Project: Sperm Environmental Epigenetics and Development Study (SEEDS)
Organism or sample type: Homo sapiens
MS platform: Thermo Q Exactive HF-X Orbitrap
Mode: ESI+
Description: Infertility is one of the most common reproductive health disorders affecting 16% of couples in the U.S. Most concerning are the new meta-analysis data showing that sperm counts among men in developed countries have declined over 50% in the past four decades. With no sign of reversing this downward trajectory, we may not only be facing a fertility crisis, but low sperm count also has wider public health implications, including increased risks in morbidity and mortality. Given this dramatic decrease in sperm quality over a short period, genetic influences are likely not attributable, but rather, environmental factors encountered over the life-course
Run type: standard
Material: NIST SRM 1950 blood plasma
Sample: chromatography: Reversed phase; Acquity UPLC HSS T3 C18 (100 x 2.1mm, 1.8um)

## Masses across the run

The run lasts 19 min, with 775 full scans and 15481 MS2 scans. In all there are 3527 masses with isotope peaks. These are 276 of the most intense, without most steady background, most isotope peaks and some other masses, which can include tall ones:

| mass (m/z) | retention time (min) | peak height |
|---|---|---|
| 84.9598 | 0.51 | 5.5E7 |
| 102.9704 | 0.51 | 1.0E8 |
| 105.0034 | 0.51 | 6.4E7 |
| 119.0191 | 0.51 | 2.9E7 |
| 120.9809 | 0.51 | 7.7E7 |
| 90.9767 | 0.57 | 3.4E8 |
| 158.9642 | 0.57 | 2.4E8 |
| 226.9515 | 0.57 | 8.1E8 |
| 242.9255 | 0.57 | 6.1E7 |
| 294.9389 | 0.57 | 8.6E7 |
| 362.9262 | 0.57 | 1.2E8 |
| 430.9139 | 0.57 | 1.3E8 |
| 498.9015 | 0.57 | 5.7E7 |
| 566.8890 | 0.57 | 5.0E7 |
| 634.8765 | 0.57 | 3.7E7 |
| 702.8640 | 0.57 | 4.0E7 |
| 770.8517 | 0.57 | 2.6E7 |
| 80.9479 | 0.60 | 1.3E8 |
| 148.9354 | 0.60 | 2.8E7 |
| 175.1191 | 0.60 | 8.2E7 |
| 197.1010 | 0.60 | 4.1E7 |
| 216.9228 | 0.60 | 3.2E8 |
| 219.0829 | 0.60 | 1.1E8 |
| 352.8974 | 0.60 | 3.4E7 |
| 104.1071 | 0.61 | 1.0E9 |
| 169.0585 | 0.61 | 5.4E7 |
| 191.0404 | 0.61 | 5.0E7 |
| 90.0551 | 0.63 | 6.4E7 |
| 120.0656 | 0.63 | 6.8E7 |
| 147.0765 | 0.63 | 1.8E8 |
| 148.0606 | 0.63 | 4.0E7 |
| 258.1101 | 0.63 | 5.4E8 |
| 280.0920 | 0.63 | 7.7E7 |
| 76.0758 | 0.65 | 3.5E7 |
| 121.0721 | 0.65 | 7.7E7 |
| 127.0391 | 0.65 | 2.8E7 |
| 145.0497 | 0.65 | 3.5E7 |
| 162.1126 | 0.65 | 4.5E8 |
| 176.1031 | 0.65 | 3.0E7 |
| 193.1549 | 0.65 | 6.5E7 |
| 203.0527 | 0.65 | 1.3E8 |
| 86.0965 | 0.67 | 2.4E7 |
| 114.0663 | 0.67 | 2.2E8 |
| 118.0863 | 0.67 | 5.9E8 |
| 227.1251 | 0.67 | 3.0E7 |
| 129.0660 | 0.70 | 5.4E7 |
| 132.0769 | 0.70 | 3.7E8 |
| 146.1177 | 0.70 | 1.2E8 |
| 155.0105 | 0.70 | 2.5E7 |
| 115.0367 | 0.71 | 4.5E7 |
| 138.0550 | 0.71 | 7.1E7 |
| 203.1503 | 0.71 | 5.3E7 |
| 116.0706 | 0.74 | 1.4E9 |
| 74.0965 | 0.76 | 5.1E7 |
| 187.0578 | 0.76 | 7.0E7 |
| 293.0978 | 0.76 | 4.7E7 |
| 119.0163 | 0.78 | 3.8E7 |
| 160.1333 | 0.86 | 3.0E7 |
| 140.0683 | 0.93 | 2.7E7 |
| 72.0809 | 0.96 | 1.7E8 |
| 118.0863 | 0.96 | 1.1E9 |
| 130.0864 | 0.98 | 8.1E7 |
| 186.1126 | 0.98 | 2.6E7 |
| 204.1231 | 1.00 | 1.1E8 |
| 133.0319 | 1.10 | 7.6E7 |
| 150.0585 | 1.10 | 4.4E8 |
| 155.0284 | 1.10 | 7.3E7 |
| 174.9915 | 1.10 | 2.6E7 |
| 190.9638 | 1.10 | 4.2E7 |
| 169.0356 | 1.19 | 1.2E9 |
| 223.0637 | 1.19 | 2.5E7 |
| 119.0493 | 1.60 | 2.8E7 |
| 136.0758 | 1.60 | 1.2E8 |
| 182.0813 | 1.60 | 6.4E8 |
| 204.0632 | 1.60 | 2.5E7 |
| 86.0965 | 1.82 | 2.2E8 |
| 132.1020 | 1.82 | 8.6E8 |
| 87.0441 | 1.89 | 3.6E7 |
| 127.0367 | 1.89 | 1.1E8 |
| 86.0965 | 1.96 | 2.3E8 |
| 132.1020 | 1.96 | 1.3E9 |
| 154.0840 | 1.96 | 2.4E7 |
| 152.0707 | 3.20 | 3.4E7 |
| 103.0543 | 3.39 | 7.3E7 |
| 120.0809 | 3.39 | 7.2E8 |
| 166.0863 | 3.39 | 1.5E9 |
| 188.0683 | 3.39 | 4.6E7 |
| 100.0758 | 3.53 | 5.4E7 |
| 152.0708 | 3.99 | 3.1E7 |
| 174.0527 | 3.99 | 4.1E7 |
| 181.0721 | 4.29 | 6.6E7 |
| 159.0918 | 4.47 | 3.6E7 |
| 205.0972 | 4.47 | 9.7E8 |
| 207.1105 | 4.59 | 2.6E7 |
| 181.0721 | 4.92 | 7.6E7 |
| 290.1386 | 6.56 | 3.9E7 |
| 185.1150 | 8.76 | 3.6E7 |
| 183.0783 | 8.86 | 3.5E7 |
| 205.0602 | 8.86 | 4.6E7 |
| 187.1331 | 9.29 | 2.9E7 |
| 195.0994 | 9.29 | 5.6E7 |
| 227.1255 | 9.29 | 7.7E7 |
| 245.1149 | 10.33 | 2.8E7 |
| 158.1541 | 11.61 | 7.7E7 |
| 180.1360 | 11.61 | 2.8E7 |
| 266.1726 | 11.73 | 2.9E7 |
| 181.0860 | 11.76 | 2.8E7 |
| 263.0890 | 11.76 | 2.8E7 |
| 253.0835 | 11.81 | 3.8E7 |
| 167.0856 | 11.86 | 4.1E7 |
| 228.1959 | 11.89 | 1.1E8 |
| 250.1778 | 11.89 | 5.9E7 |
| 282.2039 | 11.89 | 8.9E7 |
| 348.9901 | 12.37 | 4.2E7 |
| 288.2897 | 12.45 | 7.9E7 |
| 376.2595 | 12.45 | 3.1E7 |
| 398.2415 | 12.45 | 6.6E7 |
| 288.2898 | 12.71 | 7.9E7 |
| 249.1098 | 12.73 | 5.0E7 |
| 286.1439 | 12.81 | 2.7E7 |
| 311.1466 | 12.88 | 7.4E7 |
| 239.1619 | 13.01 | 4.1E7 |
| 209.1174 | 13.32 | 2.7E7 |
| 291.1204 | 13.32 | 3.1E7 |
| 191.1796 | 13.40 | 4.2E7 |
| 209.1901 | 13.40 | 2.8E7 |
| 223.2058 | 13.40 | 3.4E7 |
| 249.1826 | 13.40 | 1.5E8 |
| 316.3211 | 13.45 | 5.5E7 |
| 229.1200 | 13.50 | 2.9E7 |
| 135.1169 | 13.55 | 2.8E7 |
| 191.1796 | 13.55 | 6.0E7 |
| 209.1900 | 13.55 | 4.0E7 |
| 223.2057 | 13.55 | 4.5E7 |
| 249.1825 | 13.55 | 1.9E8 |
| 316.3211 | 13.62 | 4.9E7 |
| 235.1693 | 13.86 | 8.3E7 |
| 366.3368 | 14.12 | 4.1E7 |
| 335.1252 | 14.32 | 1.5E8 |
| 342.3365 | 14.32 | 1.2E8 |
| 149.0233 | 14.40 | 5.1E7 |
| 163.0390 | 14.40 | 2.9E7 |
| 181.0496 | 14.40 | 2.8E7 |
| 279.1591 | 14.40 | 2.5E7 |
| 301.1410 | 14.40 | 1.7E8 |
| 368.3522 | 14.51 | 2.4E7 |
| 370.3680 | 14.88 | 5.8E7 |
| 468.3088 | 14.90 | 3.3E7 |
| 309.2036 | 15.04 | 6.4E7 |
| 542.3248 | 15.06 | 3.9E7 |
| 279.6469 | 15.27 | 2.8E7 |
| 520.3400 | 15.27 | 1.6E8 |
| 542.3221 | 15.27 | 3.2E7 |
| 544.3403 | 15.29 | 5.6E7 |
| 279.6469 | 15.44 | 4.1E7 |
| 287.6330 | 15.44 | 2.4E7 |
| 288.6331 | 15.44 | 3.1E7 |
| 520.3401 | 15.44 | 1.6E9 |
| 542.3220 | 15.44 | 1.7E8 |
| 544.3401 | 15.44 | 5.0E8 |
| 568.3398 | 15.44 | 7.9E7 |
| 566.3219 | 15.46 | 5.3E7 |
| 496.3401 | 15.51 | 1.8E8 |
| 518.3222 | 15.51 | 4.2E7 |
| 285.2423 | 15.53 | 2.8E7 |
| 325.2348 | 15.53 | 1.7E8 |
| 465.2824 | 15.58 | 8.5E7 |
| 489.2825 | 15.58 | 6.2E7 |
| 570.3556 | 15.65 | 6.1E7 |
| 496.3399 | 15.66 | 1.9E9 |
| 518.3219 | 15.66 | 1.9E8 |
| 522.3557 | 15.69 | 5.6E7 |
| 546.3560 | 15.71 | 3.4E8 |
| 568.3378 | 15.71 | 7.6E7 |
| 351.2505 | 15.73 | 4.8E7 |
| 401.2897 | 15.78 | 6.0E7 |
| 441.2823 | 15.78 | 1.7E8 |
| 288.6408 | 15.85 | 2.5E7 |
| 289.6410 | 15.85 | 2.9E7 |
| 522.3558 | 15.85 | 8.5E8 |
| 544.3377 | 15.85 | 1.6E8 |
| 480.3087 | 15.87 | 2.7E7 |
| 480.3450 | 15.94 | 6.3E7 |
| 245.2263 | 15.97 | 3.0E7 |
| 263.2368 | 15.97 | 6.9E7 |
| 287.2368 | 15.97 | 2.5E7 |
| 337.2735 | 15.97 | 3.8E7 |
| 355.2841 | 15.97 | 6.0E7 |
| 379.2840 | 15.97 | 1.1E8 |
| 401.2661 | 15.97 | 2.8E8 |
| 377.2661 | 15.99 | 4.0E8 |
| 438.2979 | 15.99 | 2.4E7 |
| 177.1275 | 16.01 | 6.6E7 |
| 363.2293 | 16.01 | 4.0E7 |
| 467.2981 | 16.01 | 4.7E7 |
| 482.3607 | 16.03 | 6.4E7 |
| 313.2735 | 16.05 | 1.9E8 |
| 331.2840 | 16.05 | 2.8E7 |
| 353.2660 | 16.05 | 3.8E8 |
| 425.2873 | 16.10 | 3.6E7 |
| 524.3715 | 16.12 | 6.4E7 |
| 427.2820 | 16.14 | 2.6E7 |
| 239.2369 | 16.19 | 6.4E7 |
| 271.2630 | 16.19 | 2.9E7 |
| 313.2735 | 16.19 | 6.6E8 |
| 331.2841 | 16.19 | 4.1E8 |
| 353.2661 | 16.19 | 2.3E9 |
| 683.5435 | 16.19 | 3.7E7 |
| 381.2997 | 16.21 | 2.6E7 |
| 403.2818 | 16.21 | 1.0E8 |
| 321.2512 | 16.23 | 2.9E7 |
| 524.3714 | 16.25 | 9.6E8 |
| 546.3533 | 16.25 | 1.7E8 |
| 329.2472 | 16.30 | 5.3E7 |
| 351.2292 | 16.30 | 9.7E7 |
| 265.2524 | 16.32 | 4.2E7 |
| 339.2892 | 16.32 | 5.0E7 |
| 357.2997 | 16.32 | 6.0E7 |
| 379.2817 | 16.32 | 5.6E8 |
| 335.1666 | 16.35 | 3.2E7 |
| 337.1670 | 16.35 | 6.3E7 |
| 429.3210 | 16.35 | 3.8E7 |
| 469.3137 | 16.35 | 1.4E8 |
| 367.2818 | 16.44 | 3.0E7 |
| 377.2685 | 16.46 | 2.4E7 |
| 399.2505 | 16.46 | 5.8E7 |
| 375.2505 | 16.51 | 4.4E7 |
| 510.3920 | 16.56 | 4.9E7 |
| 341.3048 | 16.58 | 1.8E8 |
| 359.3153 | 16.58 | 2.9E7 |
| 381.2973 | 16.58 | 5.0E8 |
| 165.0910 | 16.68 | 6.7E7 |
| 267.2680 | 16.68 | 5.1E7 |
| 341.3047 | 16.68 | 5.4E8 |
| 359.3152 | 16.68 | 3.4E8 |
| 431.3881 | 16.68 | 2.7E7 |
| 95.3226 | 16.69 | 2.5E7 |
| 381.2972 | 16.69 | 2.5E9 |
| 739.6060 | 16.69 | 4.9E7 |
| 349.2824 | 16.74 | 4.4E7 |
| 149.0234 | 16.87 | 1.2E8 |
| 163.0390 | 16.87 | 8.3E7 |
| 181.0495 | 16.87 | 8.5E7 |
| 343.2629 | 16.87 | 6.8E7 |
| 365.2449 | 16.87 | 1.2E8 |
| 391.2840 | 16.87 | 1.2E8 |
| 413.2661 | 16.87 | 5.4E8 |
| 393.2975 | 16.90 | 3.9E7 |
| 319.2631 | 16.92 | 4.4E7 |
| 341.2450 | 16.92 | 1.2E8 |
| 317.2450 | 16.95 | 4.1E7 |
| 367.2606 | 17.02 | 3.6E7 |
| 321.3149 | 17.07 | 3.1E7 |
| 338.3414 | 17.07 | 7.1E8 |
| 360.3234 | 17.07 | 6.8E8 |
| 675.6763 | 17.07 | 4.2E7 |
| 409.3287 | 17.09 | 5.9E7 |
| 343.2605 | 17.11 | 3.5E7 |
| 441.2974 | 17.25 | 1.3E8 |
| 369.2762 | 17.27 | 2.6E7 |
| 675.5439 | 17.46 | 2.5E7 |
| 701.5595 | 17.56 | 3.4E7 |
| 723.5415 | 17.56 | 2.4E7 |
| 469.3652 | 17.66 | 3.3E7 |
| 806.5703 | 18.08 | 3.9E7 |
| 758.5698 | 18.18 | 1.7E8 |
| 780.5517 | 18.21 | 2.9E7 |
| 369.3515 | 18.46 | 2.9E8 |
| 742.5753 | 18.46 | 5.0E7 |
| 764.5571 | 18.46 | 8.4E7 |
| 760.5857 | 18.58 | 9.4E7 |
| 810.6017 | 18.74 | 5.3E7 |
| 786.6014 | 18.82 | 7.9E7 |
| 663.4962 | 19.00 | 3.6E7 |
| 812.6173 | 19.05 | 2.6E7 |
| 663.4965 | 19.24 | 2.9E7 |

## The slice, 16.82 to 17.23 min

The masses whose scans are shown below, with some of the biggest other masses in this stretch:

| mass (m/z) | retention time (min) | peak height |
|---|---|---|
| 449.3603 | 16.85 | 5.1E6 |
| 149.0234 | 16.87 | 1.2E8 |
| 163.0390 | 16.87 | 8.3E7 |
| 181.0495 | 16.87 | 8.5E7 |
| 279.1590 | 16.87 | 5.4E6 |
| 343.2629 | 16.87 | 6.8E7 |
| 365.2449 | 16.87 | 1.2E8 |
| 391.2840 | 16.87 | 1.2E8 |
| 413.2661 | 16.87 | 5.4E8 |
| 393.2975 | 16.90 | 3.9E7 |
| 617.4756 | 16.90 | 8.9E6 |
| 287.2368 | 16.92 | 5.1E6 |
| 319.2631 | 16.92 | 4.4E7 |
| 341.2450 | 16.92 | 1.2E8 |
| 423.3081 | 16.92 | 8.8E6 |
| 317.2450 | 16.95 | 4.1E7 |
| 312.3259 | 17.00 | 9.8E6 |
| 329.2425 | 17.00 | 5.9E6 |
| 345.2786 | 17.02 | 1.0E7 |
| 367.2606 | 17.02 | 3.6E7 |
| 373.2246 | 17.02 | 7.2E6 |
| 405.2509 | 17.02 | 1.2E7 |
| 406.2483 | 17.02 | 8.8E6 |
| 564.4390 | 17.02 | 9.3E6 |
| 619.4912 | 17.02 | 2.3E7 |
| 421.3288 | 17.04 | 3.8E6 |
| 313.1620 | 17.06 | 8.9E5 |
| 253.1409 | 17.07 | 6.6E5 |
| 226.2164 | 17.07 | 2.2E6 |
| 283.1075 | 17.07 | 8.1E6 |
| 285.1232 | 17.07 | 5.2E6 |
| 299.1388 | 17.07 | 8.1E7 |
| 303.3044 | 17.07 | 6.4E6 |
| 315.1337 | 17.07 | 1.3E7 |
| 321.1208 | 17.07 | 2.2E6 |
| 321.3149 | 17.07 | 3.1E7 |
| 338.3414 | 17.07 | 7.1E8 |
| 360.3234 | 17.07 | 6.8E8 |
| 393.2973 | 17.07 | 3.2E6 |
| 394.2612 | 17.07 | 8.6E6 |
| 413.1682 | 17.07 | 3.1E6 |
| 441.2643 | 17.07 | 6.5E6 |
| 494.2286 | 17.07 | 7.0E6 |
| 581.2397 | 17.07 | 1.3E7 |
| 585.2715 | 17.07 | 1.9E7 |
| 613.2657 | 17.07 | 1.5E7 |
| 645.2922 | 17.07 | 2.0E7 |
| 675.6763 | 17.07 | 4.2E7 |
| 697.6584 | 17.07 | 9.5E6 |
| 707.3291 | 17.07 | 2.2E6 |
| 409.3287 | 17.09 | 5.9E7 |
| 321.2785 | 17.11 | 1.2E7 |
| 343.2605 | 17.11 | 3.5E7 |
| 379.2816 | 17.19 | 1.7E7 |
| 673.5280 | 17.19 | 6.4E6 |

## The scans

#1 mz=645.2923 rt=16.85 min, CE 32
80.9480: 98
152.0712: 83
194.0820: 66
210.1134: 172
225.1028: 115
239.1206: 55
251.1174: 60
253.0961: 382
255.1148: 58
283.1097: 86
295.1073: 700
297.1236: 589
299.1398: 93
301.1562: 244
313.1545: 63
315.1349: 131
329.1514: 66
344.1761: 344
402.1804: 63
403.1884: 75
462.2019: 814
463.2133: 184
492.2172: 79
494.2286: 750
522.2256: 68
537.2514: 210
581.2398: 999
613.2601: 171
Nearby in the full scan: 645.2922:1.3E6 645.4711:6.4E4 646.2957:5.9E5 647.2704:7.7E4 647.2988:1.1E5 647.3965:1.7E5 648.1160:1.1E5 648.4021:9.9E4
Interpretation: Ion C35H41N4O8+, likely [M+H]+ of C35H40N4O8; structure open. Confidence 0.73.
Ranked candidates for C35H40N4O8 [M+H]+: C=CC1=C(C)C(=C(OC)c2[nH]c(C(OC)c3[nH]c(C=C4NC(=O)C(C)=C4C=C)c(C)c3CCC(=O)O)c(CCC(=O)O)c2C)NC1=O, p=0.18; not listed, p=0.82
Fragment ions: 581.2398 C33H33N4O6+; 494.2286 C27H32N3O6+; 492.2172 C32H30NO4+; 462.2019 C26H28N3O5+; 402.1804 C24H24N3O3+; 344.1761 C22H22N3O+; 315.1349 C17H19N2O4+; 313.1545 C18H21N2O3+; 299.1398 C17H19N2O3+; 297.1236 C17H17N2O3+; 295.1073 C17H15N2O3+; 251.1174 C16H15N2O+; 225.1028 C14H13N2O+; 210.1134 C11H16NO3+; 194.0820 C10H12NO3+; 152.0712 C8H10NO2+

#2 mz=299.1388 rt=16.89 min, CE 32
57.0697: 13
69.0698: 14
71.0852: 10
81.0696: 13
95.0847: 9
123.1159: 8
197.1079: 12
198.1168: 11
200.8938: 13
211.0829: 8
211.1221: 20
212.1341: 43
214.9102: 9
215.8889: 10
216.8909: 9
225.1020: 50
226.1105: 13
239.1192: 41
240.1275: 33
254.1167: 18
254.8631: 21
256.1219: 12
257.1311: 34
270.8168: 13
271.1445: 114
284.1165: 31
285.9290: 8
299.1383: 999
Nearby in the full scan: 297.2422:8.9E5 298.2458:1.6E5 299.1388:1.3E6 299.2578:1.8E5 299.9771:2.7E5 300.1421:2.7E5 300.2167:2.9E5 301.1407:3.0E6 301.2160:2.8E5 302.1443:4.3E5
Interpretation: Ion C17H19N2O3+, likely [M+H]+ of C17H18N2O3; structure open. Confidence 0.90.
Fragment ions: 299.1383 precursor; 284.1165 C16H16N2O3+•; 271.1445 C16H19N2O2+ (CO lost); 256.1219 C15H16N2O2+•; 226.1105 C14H14N2O+•; 225.1020 C14H13N2O+ (C3H6O2 lost); 197.1079 C13H13N2+; 95.0847 C7H11+; 81.0696 C6H9+; 71.0852 C5H11+; 69.0698 C5H9+; 57.0697 C4H9+

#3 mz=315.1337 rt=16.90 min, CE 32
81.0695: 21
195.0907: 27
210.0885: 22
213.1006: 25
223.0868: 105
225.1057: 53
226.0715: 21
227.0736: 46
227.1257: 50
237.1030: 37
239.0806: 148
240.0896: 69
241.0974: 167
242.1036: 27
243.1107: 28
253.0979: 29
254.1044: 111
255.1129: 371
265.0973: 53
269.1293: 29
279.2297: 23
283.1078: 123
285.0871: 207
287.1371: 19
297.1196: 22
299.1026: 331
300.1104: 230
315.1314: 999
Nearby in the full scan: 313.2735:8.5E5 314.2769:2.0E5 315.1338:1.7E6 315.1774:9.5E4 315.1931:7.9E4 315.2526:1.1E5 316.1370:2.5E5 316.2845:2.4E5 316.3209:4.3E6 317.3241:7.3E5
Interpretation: Comes out with scan 1, whose fragments include this mass, so it may be a piece broken off in the ion source. Going by this scan only: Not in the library, but it fragments like 8,9-dimethoxy-2,4-dimethyl-5-oxo-6-hydropyridino[3,4-c]quinolinecarboxylic aci d (COc1cc2[nH]c(=O)c3c(C)nc(C)c(C(=O)O)c3c2cc1OC) offset by -13.9793 = +H2 -O. Formula C17H18N2O4, [M+H]+. The formula is firmer than the structure.
Fragment ions: 315.1314 precursor; 300.1104 C16H16N2O4+•; 299.1026 C16H15N2O4+ (CH4 lost); 285.0871 C15H13N2O4+ (C2H6 lost); 283.1078 C16H15N2O3+ (CH4O lost); 255.1129 C15H15N2O2+ (C2H4O2 lost); 254.1044 C15H14N2O2+•; 253.0979 C15H13N2O2+ (C2H6O2 lost); 241.0974 C14H13N2O2+ (C3H6O2 lost); 240.0896 C14H12N2O2+•; 237.1030 C15H13N2O+ (C2H6O3 lost); 223.0868 C14H11N2O+ (C3H8O3 lost)

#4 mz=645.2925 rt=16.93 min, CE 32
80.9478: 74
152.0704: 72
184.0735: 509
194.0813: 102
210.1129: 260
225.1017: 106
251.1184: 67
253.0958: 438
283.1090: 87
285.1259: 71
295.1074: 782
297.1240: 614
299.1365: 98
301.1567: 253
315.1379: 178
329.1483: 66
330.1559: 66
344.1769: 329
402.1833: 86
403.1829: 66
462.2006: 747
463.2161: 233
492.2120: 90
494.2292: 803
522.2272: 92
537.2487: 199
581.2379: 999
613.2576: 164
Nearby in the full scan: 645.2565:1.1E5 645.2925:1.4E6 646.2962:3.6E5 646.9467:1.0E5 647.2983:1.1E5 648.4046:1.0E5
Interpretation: By mass alone: 152.0704 C8H10NO2+.

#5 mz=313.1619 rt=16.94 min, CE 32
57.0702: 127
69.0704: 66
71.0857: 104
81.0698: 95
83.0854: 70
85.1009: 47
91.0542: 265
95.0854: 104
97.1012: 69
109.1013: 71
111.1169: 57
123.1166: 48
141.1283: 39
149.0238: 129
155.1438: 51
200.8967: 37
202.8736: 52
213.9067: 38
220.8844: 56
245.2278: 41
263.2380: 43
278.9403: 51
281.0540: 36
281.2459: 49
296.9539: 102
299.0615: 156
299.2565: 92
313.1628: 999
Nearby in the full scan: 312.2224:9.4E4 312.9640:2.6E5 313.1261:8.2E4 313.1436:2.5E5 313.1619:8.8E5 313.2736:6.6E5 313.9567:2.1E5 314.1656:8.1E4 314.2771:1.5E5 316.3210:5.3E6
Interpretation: By mass alone: 155.1438 C10H19O+, 123.1166 C9H15+, 111.1169 C8H15+, 109.1013 C8H13+, 97.1012 C7H13+, 95.0854 C7H11+, 91.0542 C7H7+, 85.1009 C6H13+, 83.0854 C6H11+, 81.0698 C6H9+, 71.0857 C5H11+, 69.0704 C5H9+, 57.0702 C4H9+. Often a marker: 91.0542 (benzyl or tropylium); isomers are possible. The spectrum may be mixed.

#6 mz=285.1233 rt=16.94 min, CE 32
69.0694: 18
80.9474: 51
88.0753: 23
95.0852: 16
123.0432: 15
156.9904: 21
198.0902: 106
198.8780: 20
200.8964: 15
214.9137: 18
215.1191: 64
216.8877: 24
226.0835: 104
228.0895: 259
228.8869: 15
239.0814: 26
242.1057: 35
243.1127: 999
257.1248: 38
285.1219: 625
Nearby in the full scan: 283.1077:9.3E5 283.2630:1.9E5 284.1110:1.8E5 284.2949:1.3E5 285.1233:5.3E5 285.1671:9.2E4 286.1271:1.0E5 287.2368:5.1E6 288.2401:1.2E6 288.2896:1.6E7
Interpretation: Ranked ion formulas (unconfirmed): C16H17N2O3+, score 0.87. Top candidate: [M+H]+ of C16H16N2O3. If C16H17N2O3+: assigned product ions: 243.1127 C14H15N2O2+, 215.1191 C13H15N2O+. Mass differences fit C2H2O to 243.1127.

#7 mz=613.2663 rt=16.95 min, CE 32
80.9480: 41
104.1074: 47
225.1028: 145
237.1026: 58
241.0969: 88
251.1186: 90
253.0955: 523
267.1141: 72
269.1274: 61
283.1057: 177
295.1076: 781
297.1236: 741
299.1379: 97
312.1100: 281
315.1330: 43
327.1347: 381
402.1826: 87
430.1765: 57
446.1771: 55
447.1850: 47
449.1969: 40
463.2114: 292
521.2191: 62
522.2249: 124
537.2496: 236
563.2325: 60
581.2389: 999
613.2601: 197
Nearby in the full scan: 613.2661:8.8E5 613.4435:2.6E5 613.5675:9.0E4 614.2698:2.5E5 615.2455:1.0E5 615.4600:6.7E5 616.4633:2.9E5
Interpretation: Ion C34H37N4O7+, likely [M+H]+ of C34H36N4O7; structure open. Confidence 0.92.
Fragment ions: 613.2601 precursor; 581.2389 C33H33N4O6+ (CH4O lost); 537.2496 C32H33N4O4+ (C2H4O3 lost); 522.2249 C28H32N3O7+ (C6H5N lost); 521.2191 C31H29N4O4+ (C3H8O3 lost); 463.2114 C28H31O6+; 447.1850 C33H23N2+; 446.1771 C30H24NO3+; 430.1765 C25H24N3O4+; 402.1826 C24H24N3O3+; 327.1347 C18H19N2O4+; 312.1100 C17H16N2O4+•; 297.1236 C17H17N2O3+; 295.1076 C17H15N2O3+; 283.1057 C13H17NO6+•; 253.0955 C12H15NO5+•; 251.1186 C16H15N2O+; 241.0969 C14H13N2O2+; 237.1026 C15H13N2O+; 225.1028 C14H13N2O+; 104.1074 C5H14NO+

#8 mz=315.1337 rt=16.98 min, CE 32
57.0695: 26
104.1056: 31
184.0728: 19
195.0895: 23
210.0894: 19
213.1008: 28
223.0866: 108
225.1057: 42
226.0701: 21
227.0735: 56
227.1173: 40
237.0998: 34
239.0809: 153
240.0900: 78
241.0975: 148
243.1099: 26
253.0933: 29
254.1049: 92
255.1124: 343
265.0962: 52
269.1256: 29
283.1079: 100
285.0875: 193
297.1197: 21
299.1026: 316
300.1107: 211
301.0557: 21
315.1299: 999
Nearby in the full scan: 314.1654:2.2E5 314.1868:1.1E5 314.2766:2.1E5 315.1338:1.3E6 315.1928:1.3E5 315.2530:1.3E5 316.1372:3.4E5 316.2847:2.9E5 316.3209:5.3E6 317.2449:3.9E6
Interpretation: Elutes with scan 1, whose fragments include this mass, so it may be a piece broken off in the ion source. From this scan alone: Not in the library, but it fragments like 8,9-dimethoxy-2,4-dimethyl-5-oxo-6-hydropyridino[3,4-c]quinolinecarboxylic aci d (COc1cc2[nH]c(=O)c3c(C)nc(C)c(C(=O)O)c3c2cc1OC) offset by -13.9793 = +H2 -O. Formula C17H18N2O4, [M+H]+. The formula is firmer than the structure.
Fragment ions: 300.1107 C16H16N2O4+•; 299.1026 C16H15N2O4+ (CH4 lost); 285.0875 C15H13N2O4+ (C2H6 lost); 283.1079 C16H15N2O3+ (CH4O lost); 255.1124 C15H15N2O2+ (C2H4O2 lost); 254.1049 C15H14N2O2+•; 241.0975 C14H13N2O2+ (C3H6O2 lost); 240.0900 C14H12N2O2+•; 239.0809 C14H11N2O2+ (C3H8O2 lost); 237.0998 C12H15NO4+•; 227.1173 C14H15N2O+ (C3H4O3 lost); 223.0866 C14H11N2O+ (C3H8O3 lost)

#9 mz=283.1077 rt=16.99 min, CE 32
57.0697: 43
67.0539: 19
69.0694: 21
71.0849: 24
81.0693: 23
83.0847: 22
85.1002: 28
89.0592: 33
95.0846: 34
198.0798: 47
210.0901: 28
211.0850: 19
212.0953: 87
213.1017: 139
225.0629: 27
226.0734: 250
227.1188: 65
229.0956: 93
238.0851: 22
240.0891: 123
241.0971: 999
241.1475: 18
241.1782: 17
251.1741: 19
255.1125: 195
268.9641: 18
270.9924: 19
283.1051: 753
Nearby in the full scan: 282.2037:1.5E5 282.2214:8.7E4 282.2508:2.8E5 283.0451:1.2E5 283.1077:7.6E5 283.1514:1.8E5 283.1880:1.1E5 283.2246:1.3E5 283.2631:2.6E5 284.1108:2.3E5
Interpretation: Ranked ion formulas (unconfirmed): C16H15N2O3+, score 0.92. Top candidate: [M+H]+ of C16H14N2O3. If C16H15N2O3+: fragments: 255.1125 C15H15N2O2+, 241.0971 C14H13N2O2+, 227.1188 C14H15N2O+, 213.1017 C13H13N2O+, 57.0697 C4H9+. Mass differences fit C2H2O to 241.0971. The spectrum may be mixed.

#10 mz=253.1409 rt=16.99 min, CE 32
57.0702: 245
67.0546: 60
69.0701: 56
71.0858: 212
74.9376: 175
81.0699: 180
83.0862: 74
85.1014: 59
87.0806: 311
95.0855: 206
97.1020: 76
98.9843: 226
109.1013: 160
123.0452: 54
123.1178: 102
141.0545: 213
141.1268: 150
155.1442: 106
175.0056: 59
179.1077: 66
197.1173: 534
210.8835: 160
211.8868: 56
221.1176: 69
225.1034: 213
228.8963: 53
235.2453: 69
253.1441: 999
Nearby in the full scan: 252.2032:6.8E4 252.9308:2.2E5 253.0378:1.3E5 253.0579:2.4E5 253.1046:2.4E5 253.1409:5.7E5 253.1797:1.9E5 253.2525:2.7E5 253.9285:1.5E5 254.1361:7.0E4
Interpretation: By mass alone: 109.1013 C8H13+, 95.0855 C7H11+, 87.0806 C5H11O+, 85.1014 C6H13+, 81.0699 C6H9+, 71.0858 C5H11+, 69.0701 C5H9+, 67.0546 C5H7+, 57.0702 C4H9+. The spectrum may be mixed.

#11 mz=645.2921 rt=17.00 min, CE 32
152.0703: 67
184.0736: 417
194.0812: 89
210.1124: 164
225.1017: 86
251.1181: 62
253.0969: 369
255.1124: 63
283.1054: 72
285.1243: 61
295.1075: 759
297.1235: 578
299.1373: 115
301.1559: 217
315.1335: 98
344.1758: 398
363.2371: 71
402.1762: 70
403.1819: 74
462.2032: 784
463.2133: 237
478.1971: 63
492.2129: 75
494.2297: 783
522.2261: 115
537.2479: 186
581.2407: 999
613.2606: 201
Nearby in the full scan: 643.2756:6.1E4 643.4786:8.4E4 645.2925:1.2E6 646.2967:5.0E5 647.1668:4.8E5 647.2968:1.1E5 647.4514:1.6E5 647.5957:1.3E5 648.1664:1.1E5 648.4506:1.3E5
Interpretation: Ranked ion formulas (unconfirmed): C35H41N4O8+, score 0.10. By mass alone: 152.0703 C8H10NO2+.

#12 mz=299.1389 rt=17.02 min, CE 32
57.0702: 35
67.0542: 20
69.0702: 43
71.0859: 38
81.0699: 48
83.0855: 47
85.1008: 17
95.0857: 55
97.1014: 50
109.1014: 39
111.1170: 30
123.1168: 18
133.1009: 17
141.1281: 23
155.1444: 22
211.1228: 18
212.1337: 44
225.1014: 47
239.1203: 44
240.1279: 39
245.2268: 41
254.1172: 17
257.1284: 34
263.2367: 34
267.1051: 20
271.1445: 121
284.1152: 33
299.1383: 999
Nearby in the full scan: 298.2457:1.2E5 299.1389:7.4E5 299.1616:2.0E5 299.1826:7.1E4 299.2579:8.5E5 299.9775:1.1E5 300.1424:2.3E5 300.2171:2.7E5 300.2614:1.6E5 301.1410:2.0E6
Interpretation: Ion C17H19N2O3+, likely [M+H]+ of C17H18N2O3; structure open. A better scan would help confirm this. Confidence 0.75. The spectrum may be mixed.
Fragment ions: 299.1383 precursor; 284.1152 C16H16N2O3+•; 271.1445 C16H19N2O2+ (CO lost); 257.1284 C15H17N2O2+ (C2H2O lost); 254.1172 C16H16NO2+ (CH3NO lost); 211.1228 C14H15N2+ (C3H4O3 lost); 133.1009 C10H13+; 123.1168 C9H15+; 109.1014 C8H13+; 97.1014 C7H13+; 95.0857 C7H11+; 85.1008 C6H13+; 83.0855 C6H11+; 81.0699 C6H9+; 71.0859 C5H11+; 69.0702 C5H9+; 67.0542 C5H7+; 57.0702 C4H9+

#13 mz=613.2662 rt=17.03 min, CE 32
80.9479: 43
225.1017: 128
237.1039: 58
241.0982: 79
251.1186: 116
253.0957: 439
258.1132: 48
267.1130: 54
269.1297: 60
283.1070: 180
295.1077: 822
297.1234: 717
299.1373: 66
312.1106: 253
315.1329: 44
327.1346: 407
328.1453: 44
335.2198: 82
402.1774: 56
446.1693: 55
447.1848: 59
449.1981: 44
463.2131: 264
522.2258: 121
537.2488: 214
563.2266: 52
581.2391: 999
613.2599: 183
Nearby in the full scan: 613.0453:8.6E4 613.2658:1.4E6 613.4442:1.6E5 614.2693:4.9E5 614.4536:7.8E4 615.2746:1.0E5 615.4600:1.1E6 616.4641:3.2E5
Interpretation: Ion C34H37N4O7+, likely [M+H]+ of C34H36N4O7; structure open. Confidence 0.92.
Fragment ions: 613.2599 precursor; 581.2391 C33H33N4O6+ (CH4O lost); 537.2488 C32H33N4O4+ (C2H4O3 lost); 522.2258 C28H32N3O7+ (C6H5N lost); 449.1981 C28H25N4O2+; 447.1848 C33H23N2+; 328.1453 C21H18N3O+; 327.1346 C18H19N2O4+; 312.1106 C17H16N2O4+•; 297.1234 C17H17N2O3+; 295.1077 C17H15N2O3+; 283.1070 C16H15N2O3+; 267.1130 C16H15N2O2+; 258.1132 C15H16NO3+; 251.1186 C16H15N2O+; 241.0982 C14H13N2O2+; 225.1017 C14H13N2O+

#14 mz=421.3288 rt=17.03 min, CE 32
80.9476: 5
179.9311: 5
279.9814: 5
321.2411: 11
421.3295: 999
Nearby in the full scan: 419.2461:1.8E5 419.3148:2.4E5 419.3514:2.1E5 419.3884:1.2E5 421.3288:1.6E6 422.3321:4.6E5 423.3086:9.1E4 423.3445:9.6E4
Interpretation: Ion formula probably C24H46NaO4+.

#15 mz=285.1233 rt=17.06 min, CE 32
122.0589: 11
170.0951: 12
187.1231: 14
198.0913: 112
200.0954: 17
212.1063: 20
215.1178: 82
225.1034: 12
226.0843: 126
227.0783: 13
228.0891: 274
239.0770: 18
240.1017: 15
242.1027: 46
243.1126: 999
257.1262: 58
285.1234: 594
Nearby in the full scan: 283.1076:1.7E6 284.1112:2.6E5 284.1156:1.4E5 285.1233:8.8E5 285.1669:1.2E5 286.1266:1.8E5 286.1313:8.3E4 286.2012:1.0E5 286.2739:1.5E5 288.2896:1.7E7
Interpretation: Ion C16H17N2O3+, likely [M+H]+ of C16H16N2O3; structure open. Confidence 0.76.
Fragment ions: 285.1234 precursor; 243.1126 C14H15N2O2+ (C2H2O lost); 228.0891 C13H12N2O2+•; 215.1178 C13H15N2O+ (C3H2O2 lost); 198.0913 C13H12NO+ (C3H5NO2 lost)

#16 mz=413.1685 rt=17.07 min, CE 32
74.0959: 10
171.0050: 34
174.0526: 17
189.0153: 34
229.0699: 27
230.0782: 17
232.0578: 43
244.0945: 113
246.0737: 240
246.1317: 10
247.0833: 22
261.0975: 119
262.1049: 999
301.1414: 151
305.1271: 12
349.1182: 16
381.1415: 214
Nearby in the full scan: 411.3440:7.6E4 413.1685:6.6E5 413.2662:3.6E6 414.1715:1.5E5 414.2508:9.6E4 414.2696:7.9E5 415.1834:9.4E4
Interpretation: Ranked ion formulas (unconfirmed): C20H26N2NaO6+, score 0.31. The spectrum may be mixed.

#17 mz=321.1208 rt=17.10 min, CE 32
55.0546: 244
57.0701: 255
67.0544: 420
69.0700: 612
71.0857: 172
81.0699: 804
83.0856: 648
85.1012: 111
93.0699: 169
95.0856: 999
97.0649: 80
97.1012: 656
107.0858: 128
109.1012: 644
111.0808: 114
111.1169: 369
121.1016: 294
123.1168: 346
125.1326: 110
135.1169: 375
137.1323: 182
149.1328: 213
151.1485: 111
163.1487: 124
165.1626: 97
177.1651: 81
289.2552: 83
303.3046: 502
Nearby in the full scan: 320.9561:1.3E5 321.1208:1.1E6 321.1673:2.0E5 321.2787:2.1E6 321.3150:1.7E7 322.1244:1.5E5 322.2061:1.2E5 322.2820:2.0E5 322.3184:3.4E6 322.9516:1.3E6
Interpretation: This mass peaks at the same time as that of scan 2, and together they fit one molecule, C17H18N2O3, as [M+H]+ there and [M+Na]+ here. The ion is then C17H18N2NaO3+.
Fragment ions: 135.1169 C10H15+; 123.1168 C9H15+; 121.1016 C9H13+; 111.0808 C7H11O+; 109.1012 C8H13+; 107.0858 C8H11+; 97.1012 C7H13+; 97.0649 C6H9O+; 95.0856 C7H11+; 93.0699 C7H9+; 85.1012 C6H13+; 83.0856 C6H11+; 81.0699 C6H9+; 71.0857 C5H11+; 69.0700 C5H9+; 67.0544 C5H7+; 57.0701 C4H9+; 55.0546 C4H7+

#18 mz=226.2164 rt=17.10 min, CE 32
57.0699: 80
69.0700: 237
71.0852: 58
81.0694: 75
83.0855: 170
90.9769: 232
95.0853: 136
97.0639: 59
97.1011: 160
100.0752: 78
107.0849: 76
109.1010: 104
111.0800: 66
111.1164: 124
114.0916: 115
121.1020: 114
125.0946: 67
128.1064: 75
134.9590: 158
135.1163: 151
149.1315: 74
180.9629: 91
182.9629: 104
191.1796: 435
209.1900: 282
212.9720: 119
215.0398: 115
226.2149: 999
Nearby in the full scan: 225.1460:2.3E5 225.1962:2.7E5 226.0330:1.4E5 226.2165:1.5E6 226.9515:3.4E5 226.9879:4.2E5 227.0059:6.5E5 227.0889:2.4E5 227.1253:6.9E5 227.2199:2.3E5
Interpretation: Ranked ion formulas (unconfirmed): C14H28NO+, score 0.72. If C14H28NO+: fragment formulas: 209.1900 C14H25O+, 191.1796 C14H23+, 128.1064 C7H14NO+, 121.1020 C9H13+, 114.0916 C6H12NO+, 111.1164 C8H15+, 111.0800 C7H11O+, 109.1010 C8H13+, 107.0849 C8H11+, 100.0752 C5H10NO+, 97.1011 C7H13+, 97.0639 C6H9O+, 95.0853 C7H11+, 83.0855 C6H11+, 81.0694 C6H9+, 71.0852 C5H11+, 69.0700 C5H9+, 57.0699 C4H9+. Mass differences fit NH3 to 209.1900, H2O + NH3 to 191.1796.

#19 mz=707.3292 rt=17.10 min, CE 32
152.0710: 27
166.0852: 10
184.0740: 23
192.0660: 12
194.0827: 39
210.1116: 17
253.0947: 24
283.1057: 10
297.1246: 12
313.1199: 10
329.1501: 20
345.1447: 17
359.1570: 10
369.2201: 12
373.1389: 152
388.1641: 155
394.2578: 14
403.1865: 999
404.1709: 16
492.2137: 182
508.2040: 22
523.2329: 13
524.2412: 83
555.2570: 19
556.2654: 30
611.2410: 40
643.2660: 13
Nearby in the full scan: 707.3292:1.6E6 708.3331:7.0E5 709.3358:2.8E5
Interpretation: Ranked ion formulas (unconfirmed): C37H47N4O10+, score 0.13.

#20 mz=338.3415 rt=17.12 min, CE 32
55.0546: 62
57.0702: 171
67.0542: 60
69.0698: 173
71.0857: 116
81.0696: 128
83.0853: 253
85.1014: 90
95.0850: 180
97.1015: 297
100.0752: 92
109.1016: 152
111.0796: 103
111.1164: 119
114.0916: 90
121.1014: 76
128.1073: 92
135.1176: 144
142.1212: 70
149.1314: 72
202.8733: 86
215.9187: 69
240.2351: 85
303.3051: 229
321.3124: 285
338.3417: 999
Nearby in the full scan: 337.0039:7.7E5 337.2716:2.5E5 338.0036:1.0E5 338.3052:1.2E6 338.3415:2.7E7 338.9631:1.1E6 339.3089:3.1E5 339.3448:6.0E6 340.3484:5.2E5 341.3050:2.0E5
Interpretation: Composition C22H44NO+; not identified further. Possibly formed in the source. Confidence 1.00.
Fragment ions: 338.3417 precursor; 303.3051 C22H39+ (H2O + NH3 lost); 135.1176 C10H15+; 128.1073 C7H14NO+; 121.1014 C9H13+; 114.0916 C6H12NO+; 111.1164 C8H15+; 111.0796 C7H11O+; 109.1016 C8H13+; 100.0752 C5H10NO+; 97.1015 C7H13+; 95.0850 C7H11+; 85.1014 C6H13+; 83.0853 C6H11+; 81.0696 C6H9+; 71.0857 C5H11+; 69.0698 C5H9+; 67.0542 C5H7+; 57.0702 C4H9+; 55.0546 C4H7+

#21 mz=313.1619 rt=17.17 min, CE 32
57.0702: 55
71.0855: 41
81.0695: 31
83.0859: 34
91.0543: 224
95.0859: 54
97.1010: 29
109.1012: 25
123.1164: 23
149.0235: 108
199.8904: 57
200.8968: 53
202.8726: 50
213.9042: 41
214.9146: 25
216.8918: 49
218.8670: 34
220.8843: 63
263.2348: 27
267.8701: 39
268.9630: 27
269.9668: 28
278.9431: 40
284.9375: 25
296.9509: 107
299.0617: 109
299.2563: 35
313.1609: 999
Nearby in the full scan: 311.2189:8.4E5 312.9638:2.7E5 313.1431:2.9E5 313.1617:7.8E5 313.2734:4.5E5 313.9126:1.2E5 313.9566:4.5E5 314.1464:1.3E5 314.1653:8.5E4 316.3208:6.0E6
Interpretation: Ion formula probably C14H26NaO6+. The call may need more than this one scan. The spectrum may be mixed.

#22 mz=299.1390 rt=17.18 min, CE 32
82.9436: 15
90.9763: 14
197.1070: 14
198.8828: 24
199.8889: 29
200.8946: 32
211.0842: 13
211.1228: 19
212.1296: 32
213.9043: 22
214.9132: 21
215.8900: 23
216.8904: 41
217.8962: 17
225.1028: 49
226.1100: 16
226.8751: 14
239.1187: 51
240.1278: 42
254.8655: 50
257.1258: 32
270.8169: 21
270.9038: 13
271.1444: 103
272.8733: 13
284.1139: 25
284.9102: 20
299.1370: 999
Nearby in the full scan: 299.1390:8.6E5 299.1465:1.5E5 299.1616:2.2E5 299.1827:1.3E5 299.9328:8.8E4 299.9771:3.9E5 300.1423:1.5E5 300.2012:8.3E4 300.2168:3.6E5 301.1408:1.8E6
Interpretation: Mass differences fit CO to 271.1444, C2H4O2 to 239.1187.

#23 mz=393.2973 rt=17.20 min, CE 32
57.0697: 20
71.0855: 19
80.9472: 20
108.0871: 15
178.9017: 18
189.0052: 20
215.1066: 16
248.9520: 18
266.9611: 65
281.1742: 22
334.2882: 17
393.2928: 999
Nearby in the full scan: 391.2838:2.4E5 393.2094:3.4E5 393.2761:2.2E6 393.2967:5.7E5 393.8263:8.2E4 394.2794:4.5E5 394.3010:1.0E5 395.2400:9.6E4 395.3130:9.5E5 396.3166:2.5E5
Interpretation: By mass alone: 71.0855 C5H11+, 57.0697 C4H9+. The spectrum may be mixed.

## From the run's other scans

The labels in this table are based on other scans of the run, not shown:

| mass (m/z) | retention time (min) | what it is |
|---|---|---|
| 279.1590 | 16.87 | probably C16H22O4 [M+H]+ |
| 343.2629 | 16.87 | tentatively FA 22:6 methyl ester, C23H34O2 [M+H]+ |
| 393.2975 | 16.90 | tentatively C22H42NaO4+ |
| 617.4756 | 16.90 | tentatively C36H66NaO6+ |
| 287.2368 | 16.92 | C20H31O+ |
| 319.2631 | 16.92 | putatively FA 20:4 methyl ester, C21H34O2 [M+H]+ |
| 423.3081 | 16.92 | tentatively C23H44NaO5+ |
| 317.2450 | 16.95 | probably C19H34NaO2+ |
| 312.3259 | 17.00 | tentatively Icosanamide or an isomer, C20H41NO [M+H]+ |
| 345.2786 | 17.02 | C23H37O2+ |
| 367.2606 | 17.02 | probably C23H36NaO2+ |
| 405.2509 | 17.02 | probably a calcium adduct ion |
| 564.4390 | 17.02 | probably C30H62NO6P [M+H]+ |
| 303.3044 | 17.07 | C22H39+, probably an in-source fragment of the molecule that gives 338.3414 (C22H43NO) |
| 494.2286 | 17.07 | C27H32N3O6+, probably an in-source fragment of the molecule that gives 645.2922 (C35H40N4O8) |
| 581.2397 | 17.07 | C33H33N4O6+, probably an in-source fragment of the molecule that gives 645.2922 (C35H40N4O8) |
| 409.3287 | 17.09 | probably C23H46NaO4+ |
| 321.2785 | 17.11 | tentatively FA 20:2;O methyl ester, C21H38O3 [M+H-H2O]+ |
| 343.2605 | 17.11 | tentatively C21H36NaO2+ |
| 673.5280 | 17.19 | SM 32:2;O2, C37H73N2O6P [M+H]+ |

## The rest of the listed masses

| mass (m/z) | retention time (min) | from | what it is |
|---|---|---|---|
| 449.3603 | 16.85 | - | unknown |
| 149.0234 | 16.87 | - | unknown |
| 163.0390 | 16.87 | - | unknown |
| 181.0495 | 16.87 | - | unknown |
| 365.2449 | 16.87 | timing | probably [M+Na]+ of the molecule that gives 343.2629 (tentatively FA 22:6 methyl ester) |
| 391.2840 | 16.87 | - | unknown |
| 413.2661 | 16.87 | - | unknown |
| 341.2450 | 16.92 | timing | probably [M+Na]+ of the molecule that gives 319.2631 (putatively FA 20:4 methyl ester) |
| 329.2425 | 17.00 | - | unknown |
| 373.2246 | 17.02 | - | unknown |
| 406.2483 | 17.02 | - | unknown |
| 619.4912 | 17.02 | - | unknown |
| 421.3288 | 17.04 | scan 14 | tentatively C24H46NaO4+ |
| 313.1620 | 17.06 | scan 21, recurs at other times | tentatively C14H26NaO6+ (the spectrum may be mixed) (perhaps background, or a peak's tail) |
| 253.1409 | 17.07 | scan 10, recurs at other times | unknown (perhaps background, or a peak's tail) |
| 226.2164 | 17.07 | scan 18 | unknown |
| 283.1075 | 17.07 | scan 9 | unknown |
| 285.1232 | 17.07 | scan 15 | probably C16H16N2O3 [M+H]+ |
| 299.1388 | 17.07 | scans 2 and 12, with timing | probably [M+H]+ of the molecule that gives 321.1208 (C17H18N2O3) |
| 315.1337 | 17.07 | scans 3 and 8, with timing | C17H19N2O4+, probably an in-source fragment of the molecule that gives 645.2922 (C35H40N4O8) |
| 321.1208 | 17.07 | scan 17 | probably C17H18N2O3 [M+Na]+ (the spectrum may be mixed) |
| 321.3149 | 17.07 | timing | probably [M+H-NH3]+ of the molecule that gives 338.3414 (C22H43NO) |
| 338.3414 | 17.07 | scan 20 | C22H44NO+, which with 360.3234, 675.6763, 697.6584, 321.3149 and 303.3044 fits [M+H]+ of C22H43NO |
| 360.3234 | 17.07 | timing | probably [M+Na]+ of the molecule that gives 338.3414 (C22H43NO) |
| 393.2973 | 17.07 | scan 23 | unknown |
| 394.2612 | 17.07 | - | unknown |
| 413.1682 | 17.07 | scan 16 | unknown |
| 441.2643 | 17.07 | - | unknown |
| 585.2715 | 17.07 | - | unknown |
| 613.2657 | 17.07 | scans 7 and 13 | probably C34H36N4O7 [M+H]+ |
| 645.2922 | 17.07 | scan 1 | probably C35H40N4O8 [M+H]+ |
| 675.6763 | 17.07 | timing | probably [2M+H]+ of the molecule that gives 338.3414 (C22H43NO) |
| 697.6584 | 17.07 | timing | probably [2M+Na]+ of the molecule that gives 338.3414 (C22H43NO) |
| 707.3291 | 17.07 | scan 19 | unknown |
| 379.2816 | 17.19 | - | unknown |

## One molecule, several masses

- At 16.87 min, 2 masses probably come from one molecule, tentatively FA 22:6 methyl ester (C23H34O2): 343.2629 [M+H]+ and 365.2449 [M+Na]+.
- At 16.92 min, 2 masses probably come from one molecule, putatively FA 20:4 methyl ester (C21H34O2): 319.2631 [M+H]+ and 341.2450 [M+Na]+.
- At 17.07 min, 4 masses probably come from one molecule, C35H40N4O8: 645.2922 [M+H]+, 315.1337 fragment, 494.2286 fragment and 581.2397 fragment.
- At 17.07 min, 2 masses probably come from one molecule, C17H18N2O3: 321.1208 [M+Na]+ and 299.1388 [M+H]+.
- At 17.07 min, 6 masses probably come from one molecule, C22H43NO: 338.3414 [M+H]+, 360.3234 [M+Na]+, 675.6763 [2M+H]+, 697.6584 [2M+Na]+, 321.3149 [M+H-NH3]+ and 303.3044 fragment.